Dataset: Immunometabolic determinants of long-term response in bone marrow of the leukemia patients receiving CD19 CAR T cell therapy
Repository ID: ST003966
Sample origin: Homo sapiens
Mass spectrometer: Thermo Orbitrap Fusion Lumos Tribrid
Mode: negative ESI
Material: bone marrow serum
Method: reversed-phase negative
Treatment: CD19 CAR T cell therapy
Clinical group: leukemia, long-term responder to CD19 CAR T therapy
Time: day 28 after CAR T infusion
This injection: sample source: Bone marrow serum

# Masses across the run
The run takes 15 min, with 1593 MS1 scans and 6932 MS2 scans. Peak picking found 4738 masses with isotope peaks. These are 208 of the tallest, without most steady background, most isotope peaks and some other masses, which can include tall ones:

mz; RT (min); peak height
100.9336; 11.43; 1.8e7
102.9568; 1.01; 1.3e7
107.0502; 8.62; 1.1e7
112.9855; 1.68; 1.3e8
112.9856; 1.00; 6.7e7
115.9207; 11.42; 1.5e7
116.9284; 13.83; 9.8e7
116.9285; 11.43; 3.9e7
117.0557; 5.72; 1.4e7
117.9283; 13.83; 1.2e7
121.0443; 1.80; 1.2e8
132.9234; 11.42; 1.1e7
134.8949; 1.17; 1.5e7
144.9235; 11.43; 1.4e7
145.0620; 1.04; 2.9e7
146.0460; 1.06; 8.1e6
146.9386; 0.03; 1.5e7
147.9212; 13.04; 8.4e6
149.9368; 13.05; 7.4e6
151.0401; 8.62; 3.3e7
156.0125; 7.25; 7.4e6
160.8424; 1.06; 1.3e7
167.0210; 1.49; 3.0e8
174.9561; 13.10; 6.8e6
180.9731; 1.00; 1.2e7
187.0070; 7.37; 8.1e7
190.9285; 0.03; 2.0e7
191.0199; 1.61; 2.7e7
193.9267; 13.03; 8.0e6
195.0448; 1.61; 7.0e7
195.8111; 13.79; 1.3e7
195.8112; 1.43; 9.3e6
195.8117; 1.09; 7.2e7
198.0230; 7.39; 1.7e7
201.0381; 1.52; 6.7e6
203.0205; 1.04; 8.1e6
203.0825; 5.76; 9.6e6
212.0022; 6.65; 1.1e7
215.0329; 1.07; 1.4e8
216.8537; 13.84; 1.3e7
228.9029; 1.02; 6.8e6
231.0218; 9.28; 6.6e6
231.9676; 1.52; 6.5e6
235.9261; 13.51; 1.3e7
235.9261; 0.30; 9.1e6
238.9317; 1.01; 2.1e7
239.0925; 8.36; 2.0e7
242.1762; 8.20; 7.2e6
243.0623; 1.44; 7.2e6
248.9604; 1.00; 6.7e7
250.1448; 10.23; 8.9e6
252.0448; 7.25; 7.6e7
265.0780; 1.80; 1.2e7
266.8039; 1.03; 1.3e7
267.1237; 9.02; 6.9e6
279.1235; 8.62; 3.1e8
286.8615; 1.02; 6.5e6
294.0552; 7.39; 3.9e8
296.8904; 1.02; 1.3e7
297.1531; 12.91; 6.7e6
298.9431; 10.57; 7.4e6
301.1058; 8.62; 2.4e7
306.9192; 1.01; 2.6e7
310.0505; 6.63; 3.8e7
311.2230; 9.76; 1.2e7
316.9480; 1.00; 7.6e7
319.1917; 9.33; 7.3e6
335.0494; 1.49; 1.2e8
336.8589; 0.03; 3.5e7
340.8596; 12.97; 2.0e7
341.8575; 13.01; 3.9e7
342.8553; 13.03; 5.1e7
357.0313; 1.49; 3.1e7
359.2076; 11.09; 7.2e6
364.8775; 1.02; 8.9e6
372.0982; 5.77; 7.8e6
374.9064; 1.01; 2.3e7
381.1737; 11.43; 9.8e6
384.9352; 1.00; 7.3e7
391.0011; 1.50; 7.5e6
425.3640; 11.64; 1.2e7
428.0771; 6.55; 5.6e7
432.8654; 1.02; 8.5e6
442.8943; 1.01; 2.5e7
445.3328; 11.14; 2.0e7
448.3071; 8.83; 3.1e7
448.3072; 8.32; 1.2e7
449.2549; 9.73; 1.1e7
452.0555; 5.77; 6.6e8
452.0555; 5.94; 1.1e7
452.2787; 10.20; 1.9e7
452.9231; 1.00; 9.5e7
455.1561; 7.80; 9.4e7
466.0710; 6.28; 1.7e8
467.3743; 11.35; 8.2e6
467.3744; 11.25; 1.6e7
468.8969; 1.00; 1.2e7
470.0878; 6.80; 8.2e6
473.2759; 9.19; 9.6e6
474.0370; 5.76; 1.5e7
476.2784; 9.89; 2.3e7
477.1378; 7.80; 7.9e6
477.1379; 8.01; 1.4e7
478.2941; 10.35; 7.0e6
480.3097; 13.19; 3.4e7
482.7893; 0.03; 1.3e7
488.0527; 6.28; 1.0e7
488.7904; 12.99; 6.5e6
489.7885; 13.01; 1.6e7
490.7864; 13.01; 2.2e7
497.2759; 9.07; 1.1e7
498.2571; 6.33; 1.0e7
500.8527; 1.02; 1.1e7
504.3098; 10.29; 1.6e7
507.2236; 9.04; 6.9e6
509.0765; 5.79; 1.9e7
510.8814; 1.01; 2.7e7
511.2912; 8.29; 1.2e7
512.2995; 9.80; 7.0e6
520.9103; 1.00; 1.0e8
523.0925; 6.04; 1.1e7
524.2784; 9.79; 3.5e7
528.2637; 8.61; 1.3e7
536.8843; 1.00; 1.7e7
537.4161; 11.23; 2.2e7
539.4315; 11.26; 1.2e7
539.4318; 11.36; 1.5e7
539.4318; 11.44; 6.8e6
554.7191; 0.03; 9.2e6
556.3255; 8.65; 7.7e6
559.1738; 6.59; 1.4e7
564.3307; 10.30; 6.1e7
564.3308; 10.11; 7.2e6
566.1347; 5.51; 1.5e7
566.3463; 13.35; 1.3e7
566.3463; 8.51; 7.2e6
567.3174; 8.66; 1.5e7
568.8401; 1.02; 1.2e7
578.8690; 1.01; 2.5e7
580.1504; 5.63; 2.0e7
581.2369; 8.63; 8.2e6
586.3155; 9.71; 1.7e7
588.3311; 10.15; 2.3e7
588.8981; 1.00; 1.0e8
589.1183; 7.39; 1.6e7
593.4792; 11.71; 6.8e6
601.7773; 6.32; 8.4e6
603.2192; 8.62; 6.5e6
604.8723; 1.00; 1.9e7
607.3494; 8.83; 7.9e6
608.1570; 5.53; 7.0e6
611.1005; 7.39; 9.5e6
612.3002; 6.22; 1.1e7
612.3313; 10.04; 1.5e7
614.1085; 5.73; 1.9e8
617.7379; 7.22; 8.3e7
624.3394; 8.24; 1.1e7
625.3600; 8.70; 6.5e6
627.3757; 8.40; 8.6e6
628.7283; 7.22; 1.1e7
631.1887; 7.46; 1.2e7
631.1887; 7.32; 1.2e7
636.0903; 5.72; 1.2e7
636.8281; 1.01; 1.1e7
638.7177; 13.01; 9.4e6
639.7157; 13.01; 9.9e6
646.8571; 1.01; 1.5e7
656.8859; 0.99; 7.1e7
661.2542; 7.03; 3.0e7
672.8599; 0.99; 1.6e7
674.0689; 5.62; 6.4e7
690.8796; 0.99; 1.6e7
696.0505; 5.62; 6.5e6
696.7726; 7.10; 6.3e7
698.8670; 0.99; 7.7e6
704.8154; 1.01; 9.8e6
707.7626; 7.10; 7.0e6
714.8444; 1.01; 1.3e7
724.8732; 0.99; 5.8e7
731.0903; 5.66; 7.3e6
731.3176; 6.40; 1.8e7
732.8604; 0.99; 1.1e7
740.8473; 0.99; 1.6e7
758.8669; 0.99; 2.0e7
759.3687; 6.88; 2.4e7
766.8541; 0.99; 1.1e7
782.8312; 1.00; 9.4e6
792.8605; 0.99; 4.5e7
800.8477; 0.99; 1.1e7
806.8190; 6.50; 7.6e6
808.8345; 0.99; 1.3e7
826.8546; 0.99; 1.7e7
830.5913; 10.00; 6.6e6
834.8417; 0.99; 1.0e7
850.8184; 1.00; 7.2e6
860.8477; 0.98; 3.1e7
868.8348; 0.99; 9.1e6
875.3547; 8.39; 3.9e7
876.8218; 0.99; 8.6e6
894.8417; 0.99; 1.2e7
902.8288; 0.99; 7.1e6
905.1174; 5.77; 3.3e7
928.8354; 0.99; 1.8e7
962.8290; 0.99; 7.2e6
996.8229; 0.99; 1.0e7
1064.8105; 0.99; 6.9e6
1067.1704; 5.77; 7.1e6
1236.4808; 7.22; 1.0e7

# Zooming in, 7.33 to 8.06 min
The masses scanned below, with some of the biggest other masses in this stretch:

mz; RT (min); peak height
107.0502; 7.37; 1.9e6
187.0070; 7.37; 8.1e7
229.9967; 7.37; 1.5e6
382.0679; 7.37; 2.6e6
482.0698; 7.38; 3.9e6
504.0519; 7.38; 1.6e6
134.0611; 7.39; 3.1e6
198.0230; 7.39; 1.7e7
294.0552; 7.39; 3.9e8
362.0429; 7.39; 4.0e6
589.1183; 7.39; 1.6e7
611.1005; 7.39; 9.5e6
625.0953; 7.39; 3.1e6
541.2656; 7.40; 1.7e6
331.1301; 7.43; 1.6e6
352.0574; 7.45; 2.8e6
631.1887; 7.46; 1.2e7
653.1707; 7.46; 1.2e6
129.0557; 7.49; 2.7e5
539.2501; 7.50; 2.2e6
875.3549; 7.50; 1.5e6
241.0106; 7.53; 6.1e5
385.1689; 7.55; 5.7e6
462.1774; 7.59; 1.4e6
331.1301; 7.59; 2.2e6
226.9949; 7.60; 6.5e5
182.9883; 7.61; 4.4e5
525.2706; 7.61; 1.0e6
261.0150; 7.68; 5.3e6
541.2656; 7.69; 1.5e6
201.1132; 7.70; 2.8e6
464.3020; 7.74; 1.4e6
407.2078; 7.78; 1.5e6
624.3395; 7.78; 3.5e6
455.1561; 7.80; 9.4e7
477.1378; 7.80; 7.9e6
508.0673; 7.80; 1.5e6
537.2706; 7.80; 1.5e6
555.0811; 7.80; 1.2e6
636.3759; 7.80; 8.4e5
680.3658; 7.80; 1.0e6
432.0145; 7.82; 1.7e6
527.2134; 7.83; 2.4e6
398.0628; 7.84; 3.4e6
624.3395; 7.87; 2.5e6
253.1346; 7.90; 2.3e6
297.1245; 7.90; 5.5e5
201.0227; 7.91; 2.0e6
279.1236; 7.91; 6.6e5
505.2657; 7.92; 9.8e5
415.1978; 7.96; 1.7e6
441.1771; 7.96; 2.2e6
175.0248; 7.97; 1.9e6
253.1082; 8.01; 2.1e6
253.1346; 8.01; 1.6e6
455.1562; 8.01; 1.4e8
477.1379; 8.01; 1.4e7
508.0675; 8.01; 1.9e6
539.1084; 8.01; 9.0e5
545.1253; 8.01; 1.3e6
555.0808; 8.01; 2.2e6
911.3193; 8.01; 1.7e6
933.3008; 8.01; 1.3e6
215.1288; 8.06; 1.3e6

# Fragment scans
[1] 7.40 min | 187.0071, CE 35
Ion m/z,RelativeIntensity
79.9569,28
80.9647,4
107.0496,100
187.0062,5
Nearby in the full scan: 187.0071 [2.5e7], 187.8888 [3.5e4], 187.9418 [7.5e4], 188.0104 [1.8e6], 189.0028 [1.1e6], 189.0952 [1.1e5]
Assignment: Likely formula C7H8O4S ([M-H]-, ion C7H7O4S-). Class: Organic sulfuric acids and derivatives.
Peaks: 187.0062: C7H7O4S- (precursor); 107.0496: C7H7O-; 80.9647: HO3S-
Chance of each structure for C7H8O4S [M-H]-: 37% p-Cresol sulfate, Cc1ccc(OS(=O)(=O)O)cc1; 5% o-cresol sulfate, Cc1ccccc1OS(=O)(=O)O; 58% not listed

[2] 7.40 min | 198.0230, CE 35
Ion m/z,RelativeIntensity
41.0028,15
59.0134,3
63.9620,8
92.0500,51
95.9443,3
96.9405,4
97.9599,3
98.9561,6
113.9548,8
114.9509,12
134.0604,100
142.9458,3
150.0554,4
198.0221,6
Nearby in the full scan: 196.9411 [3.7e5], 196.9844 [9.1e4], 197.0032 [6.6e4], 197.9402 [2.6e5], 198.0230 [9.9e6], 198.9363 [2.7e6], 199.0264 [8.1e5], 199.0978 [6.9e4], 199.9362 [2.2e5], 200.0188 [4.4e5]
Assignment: Tentative composition C8H8NO3S-.
Peaks: 198.0221: C8H8NO3S- (precursor); 134.0604: C8H8NO-; 92.0500: C6H6N-; 41.0028: C2HO-

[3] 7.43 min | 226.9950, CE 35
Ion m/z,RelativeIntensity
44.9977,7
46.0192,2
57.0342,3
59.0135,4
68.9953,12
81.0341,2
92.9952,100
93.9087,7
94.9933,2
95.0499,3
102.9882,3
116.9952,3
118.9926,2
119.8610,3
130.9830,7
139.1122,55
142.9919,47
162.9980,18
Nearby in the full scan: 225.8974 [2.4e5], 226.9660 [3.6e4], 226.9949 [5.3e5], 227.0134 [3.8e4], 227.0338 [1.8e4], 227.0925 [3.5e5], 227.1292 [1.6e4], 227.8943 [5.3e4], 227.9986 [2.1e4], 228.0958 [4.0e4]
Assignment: The ion is C5H2F7O2-.
Peaks: 162.9980: C4HF6-; 142.9919: C4F5-; 92.9952: C3F3-; 68.9953: CF3-; 44.9977: CHO2-

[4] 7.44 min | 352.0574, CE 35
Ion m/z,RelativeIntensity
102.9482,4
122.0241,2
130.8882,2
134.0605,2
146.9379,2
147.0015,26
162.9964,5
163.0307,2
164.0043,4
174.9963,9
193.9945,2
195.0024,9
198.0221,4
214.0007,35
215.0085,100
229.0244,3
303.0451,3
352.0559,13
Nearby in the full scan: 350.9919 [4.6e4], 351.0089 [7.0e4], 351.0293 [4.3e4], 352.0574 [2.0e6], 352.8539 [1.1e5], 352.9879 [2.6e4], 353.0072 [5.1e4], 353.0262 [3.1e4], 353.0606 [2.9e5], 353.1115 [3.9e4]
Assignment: [M-H]- of 4'-O-Demethyl pantoprazole sulfide (C15H13F2N3O3S); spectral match. COc1c(CSc2nc3ccc(OC(F)F)cc3[nH]2)[nH]ccc1=O.
Peaks: 352.0559: C15H12F2N3O3S- (precursor); 215.0085: C8H5F2N2OS-; 214.0007: C8H4F2N2OS-•; 195.0024: C8H4FN2OS-

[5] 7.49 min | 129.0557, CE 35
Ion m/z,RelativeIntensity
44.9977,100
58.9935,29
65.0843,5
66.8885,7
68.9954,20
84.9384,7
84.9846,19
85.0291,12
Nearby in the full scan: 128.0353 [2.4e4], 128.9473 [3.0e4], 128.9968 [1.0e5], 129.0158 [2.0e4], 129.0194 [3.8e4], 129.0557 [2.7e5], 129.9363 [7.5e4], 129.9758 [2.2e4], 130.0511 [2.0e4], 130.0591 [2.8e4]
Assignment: The ion is C6H9O3-.
Peaks: 85.0291: C4H5O2-; 44.9977: CHO2-

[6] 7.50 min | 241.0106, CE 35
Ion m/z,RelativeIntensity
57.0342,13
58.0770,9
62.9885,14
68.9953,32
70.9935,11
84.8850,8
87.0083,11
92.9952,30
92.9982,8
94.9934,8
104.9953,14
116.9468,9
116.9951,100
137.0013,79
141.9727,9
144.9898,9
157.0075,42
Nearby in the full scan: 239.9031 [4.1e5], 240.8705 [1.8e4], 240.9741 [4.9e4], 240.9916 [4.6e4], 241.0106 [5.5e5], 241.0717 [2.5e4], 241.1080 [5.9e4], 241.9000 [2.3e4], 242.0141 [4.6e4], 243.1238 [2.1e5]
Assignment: The ion is C6H4F7O2-.
Peaks: 157.0075: C5H2F5-; 137.0013: C5HF4-; 116.9951: C5F3-; 104.9953: C4F3-; 92.9952: C3F3-; 70.9935: C3FO-; 68.9953: CF3-; 62.9885: CFO2-

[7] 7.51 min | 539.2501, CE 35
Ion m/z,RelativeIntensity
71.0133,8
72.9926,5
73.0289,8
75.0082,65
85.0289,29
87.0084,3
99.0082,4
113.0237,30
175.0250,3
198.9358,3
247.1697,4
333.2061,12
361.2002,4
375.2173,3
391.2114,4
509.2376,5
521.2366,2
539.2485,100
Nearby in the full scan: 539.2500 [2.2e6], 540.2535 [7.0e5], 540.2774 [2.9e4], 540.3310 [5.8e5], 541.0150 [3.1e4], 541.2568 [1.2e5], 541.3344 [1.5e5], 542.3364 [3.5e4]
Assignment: Likely formula C27H40O11 ([M-H]-, ion C27H39O11-). Class: Steroids and steroid derivatives.
Peaks: 539.2485: C27H39O11- (precursor); 509.2376: C26H37O10-; 391.2114: C22H31O6-; 361.2002: C21H29O5-; 333.2061: C20H29O4-; 247.1697: C16H23O2-; 113.0237: C5H5O3-; 99.0082: C4H3O3-; 87.0084: C3H3O3-; 85.0289: C4H5O2-; 75.0082: C2H3O3-; 73.0289: C3H5O2-; 72.9926: C2HO3-; 71.0133: C3H3O2-
Chance of each structure for C27H40O11 [M-H]-: 6% Tetrahydroaldosterone-3-glucuronide, CC12CCC(OC3OC(C(=O)O)C(O)C(O)C3O)CC1CCC1C2C2CC3(C(O)O2)C(C(=O)CO)CCC13; 5% CC12CCC(OC3OC(C(=O)O)C(O)C(O)C3O)CC1CCC1C2C(=O)CC2(C)C1CCC2(O)C(=O)CO; 4% CC12CCC(O)CC1CCC1C2C(=O)CC2(C)C1CCC2(O)C(=O)COC1OC(C(=O)O)C(O)C(O)C1O; 85% not listed

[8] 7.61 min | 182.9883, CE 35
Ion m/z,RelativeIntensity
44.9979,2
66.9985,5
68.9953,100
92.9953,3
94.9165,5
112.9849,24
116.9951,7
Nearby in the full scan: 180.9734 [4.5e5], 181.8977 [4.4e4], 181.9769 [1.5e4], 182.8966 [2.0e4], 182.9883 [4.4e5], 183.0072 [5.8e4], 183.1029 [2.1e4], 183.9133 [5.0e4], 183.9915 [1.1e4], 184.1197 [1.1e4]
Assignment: The ion is C3HF6O2-. Class: Organooxygen compounds.
Peaks: 112.9849: C2F3O2-; 68.9953: CF3-

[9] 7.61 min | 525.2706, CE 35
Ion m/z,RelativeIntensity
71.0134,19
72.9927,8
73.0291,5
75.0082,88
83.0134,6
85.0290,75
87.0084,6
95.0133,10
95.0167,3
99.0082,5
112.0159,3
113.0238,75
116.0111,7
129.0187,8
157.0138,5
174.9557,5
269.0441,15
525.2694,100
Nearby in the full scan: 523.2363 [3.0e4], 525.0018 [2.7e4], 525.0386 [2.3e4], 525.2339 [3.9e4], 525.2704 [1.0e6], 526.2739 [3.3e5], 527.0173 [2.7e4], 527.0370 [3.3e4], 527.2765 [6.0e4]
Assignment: Likely formula C27H42O10 ([M-H]-, ion C27H41O10-).
Peaks: 525.2694: C27H41O10- (precursor); 269.0441: C15H9O5-; 157.0138: C6H5O5-; 129.0187: C5H5O4-; 113.0238: C5H5O3-; 99.0082: C4H3O3-; 95.0133: C5H3O2-; 87.0084: C3H3O3-; 85.0290: C4H5O2-; 83.0134: C4H3O2-; 75.0082: C2H3O3-; 73.0291: C3H5O2-; 72.9927: C2HO3-; 71.0134: C3H3O2-

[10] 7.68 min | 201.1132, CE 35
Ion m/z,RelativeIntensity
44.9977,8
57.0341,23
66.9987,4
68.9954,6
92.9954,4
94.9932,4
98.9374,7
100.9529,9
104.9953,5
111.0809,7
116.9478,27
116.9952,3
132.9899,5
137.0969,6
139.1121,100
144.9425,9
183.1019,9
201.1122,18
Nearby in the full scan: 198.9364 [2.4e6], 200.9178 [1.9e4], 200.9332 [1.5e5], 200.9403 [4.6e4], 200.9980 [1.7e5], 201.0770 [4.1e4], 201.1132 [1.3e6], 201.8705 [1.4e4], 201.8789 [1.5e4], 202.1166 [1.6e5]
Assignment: Likely formula C10H18O4 ([M-H]-, ion C10H17O4-). Class: Fatty Acyls.
Peaks: 201.1122: C10H17O4- (precursor); 183.1019: C10H15O3-; 139.1121: C9H15O-; 137.0969: C9H13O-; 111.0809: C7H11O-; 57.0341: C3H5O-; 44.9977: CHO2-

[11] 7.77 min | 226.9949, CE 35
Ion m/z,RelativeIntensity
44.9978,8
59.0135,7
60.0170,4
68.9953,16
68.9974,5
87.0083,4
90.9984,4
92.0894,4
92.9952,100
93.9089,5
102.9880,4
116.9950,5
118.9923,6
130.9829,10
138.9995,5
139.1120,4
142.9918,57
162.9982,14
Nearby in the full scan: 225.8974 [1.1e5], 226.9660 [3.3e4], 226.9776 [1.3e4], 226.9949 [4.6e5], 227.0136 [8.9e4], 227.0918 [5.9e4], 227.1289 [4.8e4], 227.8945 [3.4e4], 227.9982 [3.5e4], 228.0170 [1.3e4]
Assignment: The ion is C5H2F7O2-.
Peaks: 162.9982: C4HF6-; 142.9918: C4F5-; 116.9950: C5F3-; 92.9952: C3F3-; 68.9953: CF3-; 44.9978: CHO2-

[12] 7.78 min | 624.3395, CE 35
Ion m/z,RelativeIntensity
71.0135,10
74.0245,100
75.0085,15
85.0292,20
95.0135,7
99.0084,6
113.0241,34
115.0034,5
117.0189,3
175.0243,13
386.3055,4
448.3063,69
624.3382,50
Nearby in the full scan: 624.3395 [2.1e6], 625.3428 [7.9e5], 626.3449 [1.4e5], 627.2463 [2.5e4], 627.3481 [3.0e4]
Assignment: Likely formula C32H51NO11 ([M-H]-, ion C32H50NO11-). Class: Steroids and steroid derivatives.
Peaks: 624.3382: C32H50NO11- (precursor); 175.0243: C6H7O6-; 115.0034: C4H3O4-; 113.0241: C5H5O3-; 99.0084: C4H3O3-; 95.0135: C5H3O2-; 85.0292: C4H5O2-; 75.0085: C2H3O3-; 74.0245: C2H4NO2-; 71.0135: C3H3O2-
Chance of each structure for C32H51NO11 [M-H]-: 18% Glycochenodeoxycholic acid 3-glucuronide, CC(CCC(=O)NCC(=O)O)C1CCC2C3C(O)CC4CC(OC5OC(C(=O)O)C(O)C(O)C5O)CCC4(C)C3CCC12C; 4% CC(CCC(=O)NCC(=O)O)C1CCC2C3CCC4CC(OC5OC(C(=O)O)C(O)C(O)C5O)CCC4(C)C3CC(O)C12C (in silico); 78% not listed

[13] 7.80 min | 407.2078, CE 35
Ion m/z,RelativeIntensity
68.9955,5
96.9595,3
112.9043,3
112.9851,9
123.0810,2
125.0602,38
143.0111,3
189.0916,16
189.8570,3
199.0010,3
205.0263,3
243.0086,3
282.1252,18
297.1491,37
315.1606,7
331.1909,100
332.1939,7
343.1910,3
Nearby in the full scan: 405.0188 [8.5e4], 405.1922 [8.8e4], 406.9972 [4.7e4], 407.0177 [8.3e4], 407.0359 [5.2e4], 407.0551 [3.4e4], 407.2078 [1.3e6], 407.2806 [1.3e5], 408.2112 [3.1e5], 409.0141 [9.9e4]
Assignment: Neutral formula C21H30O5 ([M+HCOO]-); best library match Hydrocortisone, SMILES CC12CCC(=O)C=C1CCC1C2C(O)CC2(C)C1CCC2(O)C(=O)CO. Belongs to Lipids and lipid-like molecules / Steroids and steroid derivatives.
Peaks: 189.0916: C12H13O2-; 125.0602: C7H9O2-; 123.0810: C8H11O-

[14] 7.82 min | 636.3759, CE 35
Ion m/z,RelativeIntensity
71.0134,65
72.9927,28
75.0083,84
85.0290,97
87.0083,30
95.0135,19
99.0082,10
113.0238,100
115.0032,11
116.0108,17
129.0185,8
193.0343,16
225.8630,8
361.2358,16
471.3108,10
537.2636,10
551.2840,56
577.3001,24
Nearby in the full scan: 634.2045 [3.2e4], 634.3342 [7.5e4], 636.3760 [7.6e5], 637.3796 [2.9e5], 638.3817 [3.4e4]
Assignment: Tentative composition C34H54NO10-.
Peaks: 577.3001: C31H45O10-; 551.2840: C29H43O10-; 471.3108: C32H41NO2-•; 361.2358: C22H33O4-; 193.0343: C6H9O7-; 129.0185: C5H5O4-; 115.0032: C4H3O4-; 113.0238: C5H5O3-; 99.0082: C4H3O3-; 95.0135: C5H3O2-; 87.0083: C3H3O3-; 85.0290: C4H5O2-; 75.0083: C2H3O3-; 72.9927: C2HO3-; 71.0134: C3H3O2-

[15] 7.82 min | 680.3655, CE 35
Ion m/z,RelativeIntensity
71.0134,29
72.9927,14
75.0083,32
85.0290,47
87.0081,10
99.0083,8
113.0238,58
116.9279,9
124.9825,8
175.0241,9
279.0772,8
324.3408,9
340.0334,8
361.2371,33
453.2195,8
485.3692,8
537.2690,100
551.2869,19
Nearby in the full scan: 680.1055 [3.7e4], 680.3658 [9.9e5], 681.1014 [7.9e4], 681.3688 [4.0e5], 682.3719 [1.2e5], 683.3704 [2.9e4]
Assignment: Tentative composition C35H54NO12-.
Peaks: 551.2869: C32H41NO7-•; 537.2690: C28H41O10-; 361.2371: C22H33O4-; 175.0241: C6H7O6-; 113.0238: C5H5O3-; 99.0083: C4H3O3-; 87.0081: C3H3O3-; 85.0290: C4H5O2-; 75.0083: C2H3O3-; 72.9927: C2HO3-; 71.0134: C3H3O2-

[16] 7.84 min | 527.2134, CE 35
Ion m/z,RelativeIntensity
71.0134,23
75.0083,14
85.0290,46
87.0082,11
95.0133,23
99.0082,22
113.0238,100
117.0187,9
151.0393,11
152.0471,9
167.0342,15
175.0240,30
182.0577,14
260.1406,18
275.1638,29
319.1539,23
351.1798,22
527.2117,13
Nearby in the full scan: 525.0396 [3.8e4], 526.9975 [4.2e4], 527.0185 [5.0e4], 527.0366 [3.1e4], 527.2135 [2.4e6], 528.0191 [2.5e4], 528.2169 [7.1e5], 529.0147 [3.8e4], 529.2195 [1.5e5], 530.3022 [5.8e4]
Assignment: The ion is C25H35O12-.
Peaks: 527.2117: C25H35O12- (precursor); 351.1798: C19H27O6-; 319.1539: C18H23O5-; 275.1638: C17H23O3-; 260.1406: C16H20O3-•; 182.0577: C9H10O4-•; 175.0240: C6H7O6-; 167.0342: C8H7O4-; 151.0393: C8H7O3-; 117.0187: C4H5O4-; 113.0238: C5H5O3-; 99.0082: C4H3O3-; 95.0133: C5H3O2-; 87.0082: C3H3O3-; 85.0290: C4H5O2-; 75.0083: C2H3O3-; 71.0134: C3H3O2-

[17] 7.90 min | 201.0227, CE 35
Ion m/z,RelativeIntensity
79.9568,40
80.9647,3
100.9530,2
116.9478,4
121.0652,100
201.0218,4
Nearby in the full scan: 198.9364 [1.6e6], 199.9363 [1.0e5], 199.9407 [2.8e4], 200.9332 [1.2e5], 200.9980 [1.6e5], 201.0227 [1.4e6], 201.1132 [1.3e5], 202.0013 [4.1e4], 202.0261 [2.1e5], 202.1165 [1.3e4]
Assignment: Likely formula C8H10O4S ([M-H]-, ion C8H9O4S-). Class: Organic sulfuric acids and derivatives. A better scan would help confirm this.
Peaks: 201.0218: C8H9O4S- (precursor); 121.0652: C8H9O-
Chance of each structure for C8H10O4S [M-H]-: 8% 4-ethylphenyl hydrogen sulfate, CCc1ccc(OS(=O)(=O)O)cc1; 7% 2,4-dimethylphenyl hydrogen sulfate, Cc1ccc(OS(=O)(=O)O)c(C)c1; 6% (3,4-dimethylphenyl) hydrogen sulfate, Cc1ccc(OS(=O)(=O)O)cc1C (in silico); 4% 2,5-dimethylphenyl hydrogen sulfate, Cc1ccc(C)c(OS(=O)(=O)O)c1; 75% not listed

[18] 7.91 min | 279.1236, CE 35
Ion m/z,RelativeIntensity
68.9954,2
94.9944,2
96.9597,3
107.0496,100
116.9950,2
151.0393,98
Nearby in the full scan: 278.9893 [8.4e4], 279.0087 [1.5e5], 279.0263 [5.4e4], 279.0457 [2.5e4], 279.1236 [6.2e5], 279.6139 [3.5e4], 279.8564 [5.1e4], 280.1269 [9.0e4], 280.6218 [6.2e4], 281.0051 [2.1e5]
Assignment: Likely formula C15H20O5 ([M-H]-, ion C15H19O5-). Class: Benzene and substituted derivatives.
Peaks: 151.0393: C8H7O3-; 107.0496: C7H7O-
Chance of each structure for C15H20O5 [M-H]-: 28% 3-(4-carboxy-4-methylpentoxy)-4-methylbenzoic acid, Cc1ccc(C(=O)O)cc1OCCCC(C)(C)C(=O)O; 72% not listed

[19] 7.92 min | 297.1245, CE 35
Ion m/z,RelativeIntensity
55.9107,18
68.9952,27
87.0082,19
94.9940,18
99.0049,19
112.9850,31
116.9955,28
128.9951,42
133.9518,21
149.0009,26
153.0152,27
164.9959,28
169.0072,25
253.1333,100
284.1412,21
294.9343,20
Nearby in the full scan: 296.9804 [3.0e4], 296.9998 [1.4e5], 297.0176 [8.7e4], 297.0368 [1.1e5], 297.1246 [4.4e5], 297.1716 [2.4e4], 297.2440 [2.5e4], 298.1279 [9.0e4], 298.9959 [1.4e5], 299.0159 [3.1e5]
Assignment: Tentative composition C17H17N2O3-. A better scan would help confirm this. Much of the strong signal is not assigned to this ion.

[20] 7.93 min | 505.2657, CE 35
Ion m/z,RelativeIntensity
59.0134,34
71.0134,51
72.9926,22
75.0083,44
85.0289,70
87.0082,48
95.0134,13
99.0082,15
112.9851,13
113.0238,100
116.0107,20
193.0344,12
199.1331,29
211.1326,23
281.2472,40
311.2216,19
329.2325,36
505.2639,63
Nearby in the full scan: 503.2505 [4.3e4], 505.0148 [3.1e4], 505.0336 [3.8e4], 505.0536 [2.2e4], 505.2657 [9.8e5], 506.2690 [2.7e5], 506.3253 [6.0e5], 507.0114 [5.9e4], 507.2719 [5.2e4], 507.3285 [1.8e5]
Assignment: The ion is C24H41O11-.
Peaks: 505.2639: C24H41O11- (precursor); 329.2325: C18H33O5-; 311.2216: C18H31O4-; 281.2472: C18H33O2-; 211.1326: C12H19O3-; 199.1331: C11H19O3-; 193.0344: C6H9O7-; 113.0238: C5H5O3-; 99.0082: C4H3O3-; 95.0134: C5H3O2-; 87.0082: C3H3O3-; 85.0289: C4H5O2-; 75.0083: C2H3O3-; 72.9926: C2HO3-; 71.0134: C3H3O2-; 59.0134: C2H3O2-

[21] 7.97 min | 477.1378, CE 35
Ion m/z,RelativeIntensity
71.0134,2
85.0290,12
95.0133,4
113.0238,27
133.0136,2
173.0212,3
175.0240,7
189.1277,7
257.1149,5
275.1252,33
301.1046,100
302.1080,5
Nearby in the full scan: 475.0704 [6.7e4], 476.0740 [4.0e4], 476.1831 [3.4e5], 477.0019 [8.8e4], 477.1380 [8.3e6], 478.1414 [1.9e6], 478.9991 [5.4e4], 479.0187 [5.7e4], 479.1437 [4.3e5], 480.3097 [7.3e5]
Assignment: The ion is C21H26NaO11-. Another ion of the same compound would help confirm this.
Peaks: 301.1046: C15H18NaO5-; 275.1252: C14H20NaO4-; 257.1149: C14H18NaO3-; 189.1277: C13H17O-; 175.0240: C6H7O6-; 113.0238: C5H5O3-; 95.0133: C5H3O2-; 85.0290: C4H5O2-

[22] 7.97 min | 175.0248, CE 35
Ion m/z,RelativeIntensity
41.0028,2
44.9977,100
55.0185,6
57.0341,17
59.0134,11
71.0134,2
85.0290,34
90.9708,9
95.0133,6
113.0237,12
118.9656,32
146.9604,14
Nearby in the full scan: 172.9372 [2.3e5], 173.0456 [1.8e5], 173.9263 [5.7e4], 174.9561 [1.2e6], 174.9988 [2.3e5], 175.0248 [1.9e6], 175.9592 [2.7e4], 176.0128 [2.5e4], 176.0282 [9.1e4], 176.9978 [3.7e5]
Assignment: Likely formula C6H8O6 ([M-H]-, ion C6H7O6-).
Peaks: 113.0237: C5H5O3-; 95.0133: C5H3O2-; 85.0290: C4H5O2-; 59.0134: C2H3O2-; 57.0341: C3H5O-; 55.0185: C3H3O-; 44.9977: CHO2-
Chance of each structure for C6H8O6 [M-H]-: 14% 4,5-dehydro-glucuronic acid, O=C(O)C1=CC(O)C(O)C(O)O1; 10% glucuronic acid gamma-lactone, O=C1OC2C(O)C(O)OC2C1O; 6% Glucuronolactone, O=CC(O)C1OC(=O)C(O)C1O; 3% 3,4,5-trihydroxy-2,7-dioxabicyclo[4.2.0]octan-8-one, O=C1OC2C1OC(O)C(O)C2O; 67% not listed

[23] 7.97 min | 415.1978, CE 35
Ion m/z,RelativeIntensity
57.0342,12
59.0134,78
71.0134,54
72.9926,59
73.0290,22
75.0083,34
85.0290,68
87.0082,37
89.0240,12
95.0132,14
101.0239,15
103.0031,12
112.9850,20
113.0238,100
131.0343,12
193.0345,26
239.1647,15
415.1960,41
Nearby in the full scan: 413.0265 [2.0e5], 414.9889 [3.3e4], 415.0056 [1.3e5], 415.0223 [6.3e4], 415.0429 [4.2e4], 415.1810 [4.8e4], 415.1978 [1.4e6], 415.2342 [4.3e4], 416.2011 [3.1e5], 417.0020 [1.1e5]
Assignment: Likely formula C20H32O9 ([M-H]-, ion C20H31O9-).
Peaks: 415.1960: C20H31O9- (precursor); 239.1647: C14H23O3-; 193.0345: C6H9O7-; 131.0343: C5H7O4-; 113.0238: C5H5O3-; 103.0031: C3H3O4-; 101.0239: C4H5O3-; 95.0132: C5H3O2-; 89.0240: C3H5O3-; 87.0082: C3H3O3-; 85.0290: C4H5O2-; 75.0083: C2H3O3-; 73.0290: C3H5O2-; 72.9926: C2HO3-; 71.0134: C3H3O2-; 59.0134: C2H3O2-; 57.0342: C3H5O-

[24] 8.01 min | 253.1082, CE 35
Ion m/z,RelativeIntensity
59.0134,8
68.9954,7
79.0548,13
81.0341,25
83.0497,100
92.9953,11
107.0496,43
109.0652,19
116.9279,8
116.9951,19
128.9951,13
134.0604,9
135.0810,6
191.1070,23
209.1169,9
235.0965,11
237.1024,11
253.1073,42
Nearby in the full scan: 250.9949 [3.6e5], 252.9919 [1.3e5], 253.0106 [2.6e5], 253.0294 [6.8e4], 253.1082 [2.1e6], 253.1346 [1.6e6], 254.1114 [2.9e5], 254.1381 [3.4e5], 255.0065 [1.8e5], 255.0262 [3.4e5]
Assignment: Likely formula C13H18O5 ([M-H]-, ion C13H17O5-).
Peaks: 253.1073: C13H17O5- (precursor); 235.0965: C13H15O4-; 209.1169: C12H17O3-; 191.1070: C12H15O2-; 135.0810: C9H11O-; 109.0652: C7H9O-; 107.0496: C7H7O-; 83.0497: C5H7O-; 81.0341: C5H5O-; 79.0548: C6H7-; 59.0134: C2H3O2-

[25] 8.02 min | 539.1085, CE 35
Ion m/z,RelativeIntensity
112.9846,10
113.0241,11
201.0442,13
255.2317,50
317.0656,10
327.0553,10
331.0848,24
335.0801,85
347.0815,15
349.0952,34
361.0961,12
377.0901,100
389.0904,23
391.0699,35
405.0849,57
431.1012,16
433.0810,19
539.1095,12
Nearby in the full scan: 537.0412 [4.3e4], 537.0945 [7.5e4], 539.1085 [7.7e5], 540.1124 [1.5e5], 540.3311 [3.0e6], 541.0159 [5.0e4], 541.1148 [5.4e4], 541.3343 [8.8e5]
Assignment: No formula scored well. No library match.

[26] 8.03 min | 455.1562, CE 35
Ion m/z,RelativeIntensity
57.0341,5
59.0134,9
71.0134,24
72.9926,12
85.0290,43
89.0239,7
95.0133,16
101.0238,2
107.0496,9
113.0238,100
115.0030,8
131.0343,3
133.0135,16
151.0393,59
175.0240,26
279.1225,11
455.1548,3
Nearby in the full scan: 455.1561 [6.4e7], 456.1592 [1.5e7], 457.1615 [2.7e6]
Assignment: The ion is C21H27O11-.
Peaks: 455.1548: C21H27O11- (precursor); 279.1225: C15H19O5-; 175.0240: C6H7O6-; 151.0393: C8H7O3-; 133.0135: C4H5O5-; 115.0030: C4H3O4-; 113.0238: C5H5O3-; 107.0496: C7H7O-; 95.0133: C5H3O2-; 89.0239: C3H5O3-; 85.0290: C4H5O2-; 72.9926: C2HO3-; 71.0134: C3H3O2-; 59.0134: C2H3O2-; 57.0341: C3H5O-

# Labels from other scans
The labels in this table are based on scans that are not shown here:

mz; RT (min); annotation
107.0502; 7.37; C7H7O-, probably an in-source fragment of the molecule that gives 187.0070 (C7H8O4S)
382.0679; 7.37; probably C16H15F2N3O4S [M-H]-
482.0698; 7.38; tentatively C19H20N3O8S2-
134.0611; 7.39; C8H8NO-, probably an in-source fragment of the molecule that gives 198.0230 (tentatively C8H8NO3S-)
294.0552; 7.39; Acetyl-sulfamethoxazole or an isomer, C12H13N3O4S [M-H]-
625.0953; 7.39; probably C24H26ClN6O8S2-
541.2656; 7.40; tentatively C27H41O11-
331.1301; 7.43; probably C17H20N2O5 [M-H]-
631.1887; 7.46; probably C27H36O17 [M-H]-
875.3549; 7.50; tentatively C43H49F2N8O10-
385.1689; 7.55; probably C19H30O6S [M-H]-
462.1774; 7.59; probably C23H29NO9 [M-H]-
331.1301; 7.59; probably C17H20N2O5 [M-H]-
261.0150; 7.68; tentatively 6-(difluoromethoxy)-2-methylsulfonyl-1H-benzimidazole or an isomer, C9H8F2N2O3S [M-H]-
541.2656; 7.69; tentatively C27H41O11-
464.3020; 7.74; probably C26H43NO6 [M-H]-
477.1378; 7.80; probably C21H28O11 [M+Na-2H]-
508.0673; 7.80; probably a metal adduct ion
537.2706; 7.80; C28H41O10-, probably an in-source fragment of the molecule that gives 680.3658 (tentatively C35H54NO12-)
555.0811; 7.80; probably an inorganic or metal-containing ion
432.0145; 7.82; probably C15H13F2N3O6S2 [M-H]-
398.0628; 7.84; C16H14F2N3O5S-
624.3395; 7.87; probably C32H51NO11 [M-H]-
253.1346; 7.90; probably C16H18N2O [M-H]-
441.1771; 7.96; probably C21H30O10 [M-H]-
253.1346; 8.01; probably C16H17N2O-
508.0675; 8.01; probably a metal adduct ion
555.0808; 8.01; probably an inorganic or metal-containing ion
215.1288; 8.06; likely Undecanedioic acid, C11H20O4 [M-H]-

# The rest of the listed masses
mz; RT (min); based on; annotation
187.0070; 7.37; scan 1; probably C7H8O4S [M-H]-
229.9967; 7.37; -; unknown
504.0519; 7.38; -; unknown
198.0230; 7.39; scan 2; tentatively C8H8NO3S-
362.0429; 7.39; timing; probably [M-H+HCOONa]- of the molecule that gives 294.0552 (Acetyl-sulfamethoxazole or an isomer)
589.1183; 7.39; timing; probably [2M-H]- of the molecule that gives 294.0552 (Acetyl-sulfamethoxazole or an isomer)
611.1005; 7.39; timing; probably [2M+Na-2H]- of the molecule that gives 294.0552 (Acetyl-sulfamethoxazole or an isomer)
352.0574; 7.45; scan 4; putatively 4'-O-Demethyl pantoprazole sulfide, C15H13F2N3O3S [M-H]-
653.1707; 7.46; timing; probably [M+Na-2H]- of the molecule that gives 631.1887 (C27H36O17)
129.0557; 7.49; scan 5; C6H9O3-
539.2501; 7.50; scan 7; probably C27H40O11 [M-H]-
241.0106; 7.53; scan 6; C6H4F7O2-
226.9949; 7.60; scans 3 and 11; C5H2F7O2-
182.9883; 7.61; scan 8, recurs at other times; C3HF6O2- (perhaps background, or a peak's tail)
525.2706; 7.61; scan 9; probably C27H42O10 [M-H]-
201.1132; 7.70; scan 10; probably C10H18O4 [M-H]-
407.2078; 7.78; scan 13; putatively Hydrocortisone, C21H30O5 [M+HCOO]-
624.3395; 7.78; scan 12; probably C32H51NO11 [M-H]-
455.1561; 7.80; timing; probably [M-H]- of the molecule that gives 477.1378 (C21H28O11)
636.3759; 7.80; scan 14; tentatively C34H54NO10-
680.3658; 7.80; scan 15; tentatively C35H54NO12-
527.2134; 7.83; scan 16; C25H35O12-
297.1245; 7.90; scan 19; tentatively C17H17N2O3- (the spectrum may be mixed)
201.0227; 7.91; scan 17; probably C8H10O4S [M-H]-
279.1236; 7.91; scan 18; probably C15H20O5 [M-H]-
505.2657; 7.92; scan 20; C24H41O11-
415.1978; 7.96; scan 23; probably C20H32O9 [M-H]-
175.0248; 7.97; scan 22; probably C6H8O6 [M-H]-
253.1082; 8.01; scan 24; probably C13H18O5 [M-H]-
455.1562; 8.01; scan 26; C21H27O11-, which with 477.1379, 911.3193 and 933.3008 fits [M-H]- of C21H28O11
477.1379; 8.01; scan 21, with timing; probably [M+Na-2H]- of the molecule that gives 455.1562 (C21H28O11)
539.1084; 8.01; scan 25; unknown
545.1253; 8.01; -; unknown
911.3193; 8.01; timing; probably [2M-H]- of the molecule that gives 455.1562 (C21H28O11)
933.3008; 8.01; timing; probably [2M+Na-2H]- of the molecule that gives 455.1562 (C21H28O11)

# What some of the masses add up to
- At 7.37 min, 2 masses probably come from one molecule, C7H8O4S: 187.0070 [M-H]- and 107.0502 fragment.
- At 7.39 min, 4 masses probably come from one molecule, Acetyl-sulfamethoxazole or an isomer (C12H13N3O4S): 294.0552 [M-H]-, 362.0429 [M-H+HCOONa]-, 589.1183 [2M-H]- and 611.1005 [2M+Na-2H]-.
- At 7.46 min, 2 masses probably come from one molecule, C27H36O17: 631.1887 [M-H]- and 653.1707 [M+Na-2H]-.
- At 7.80 min, 2 masses probably come from one molecule, C21H28O11: 477.1378 [M+Na-2H]- and 455.1561 [M-H]-.
- At 8.01 min, 4 masses probably come from one molecule, C21H28O11: 455.1562 [M-H]-, 477.1379 [M+Na-2H]-, 911.3193 [2M-H]- and 933.3008 [2M+Na-2H]-.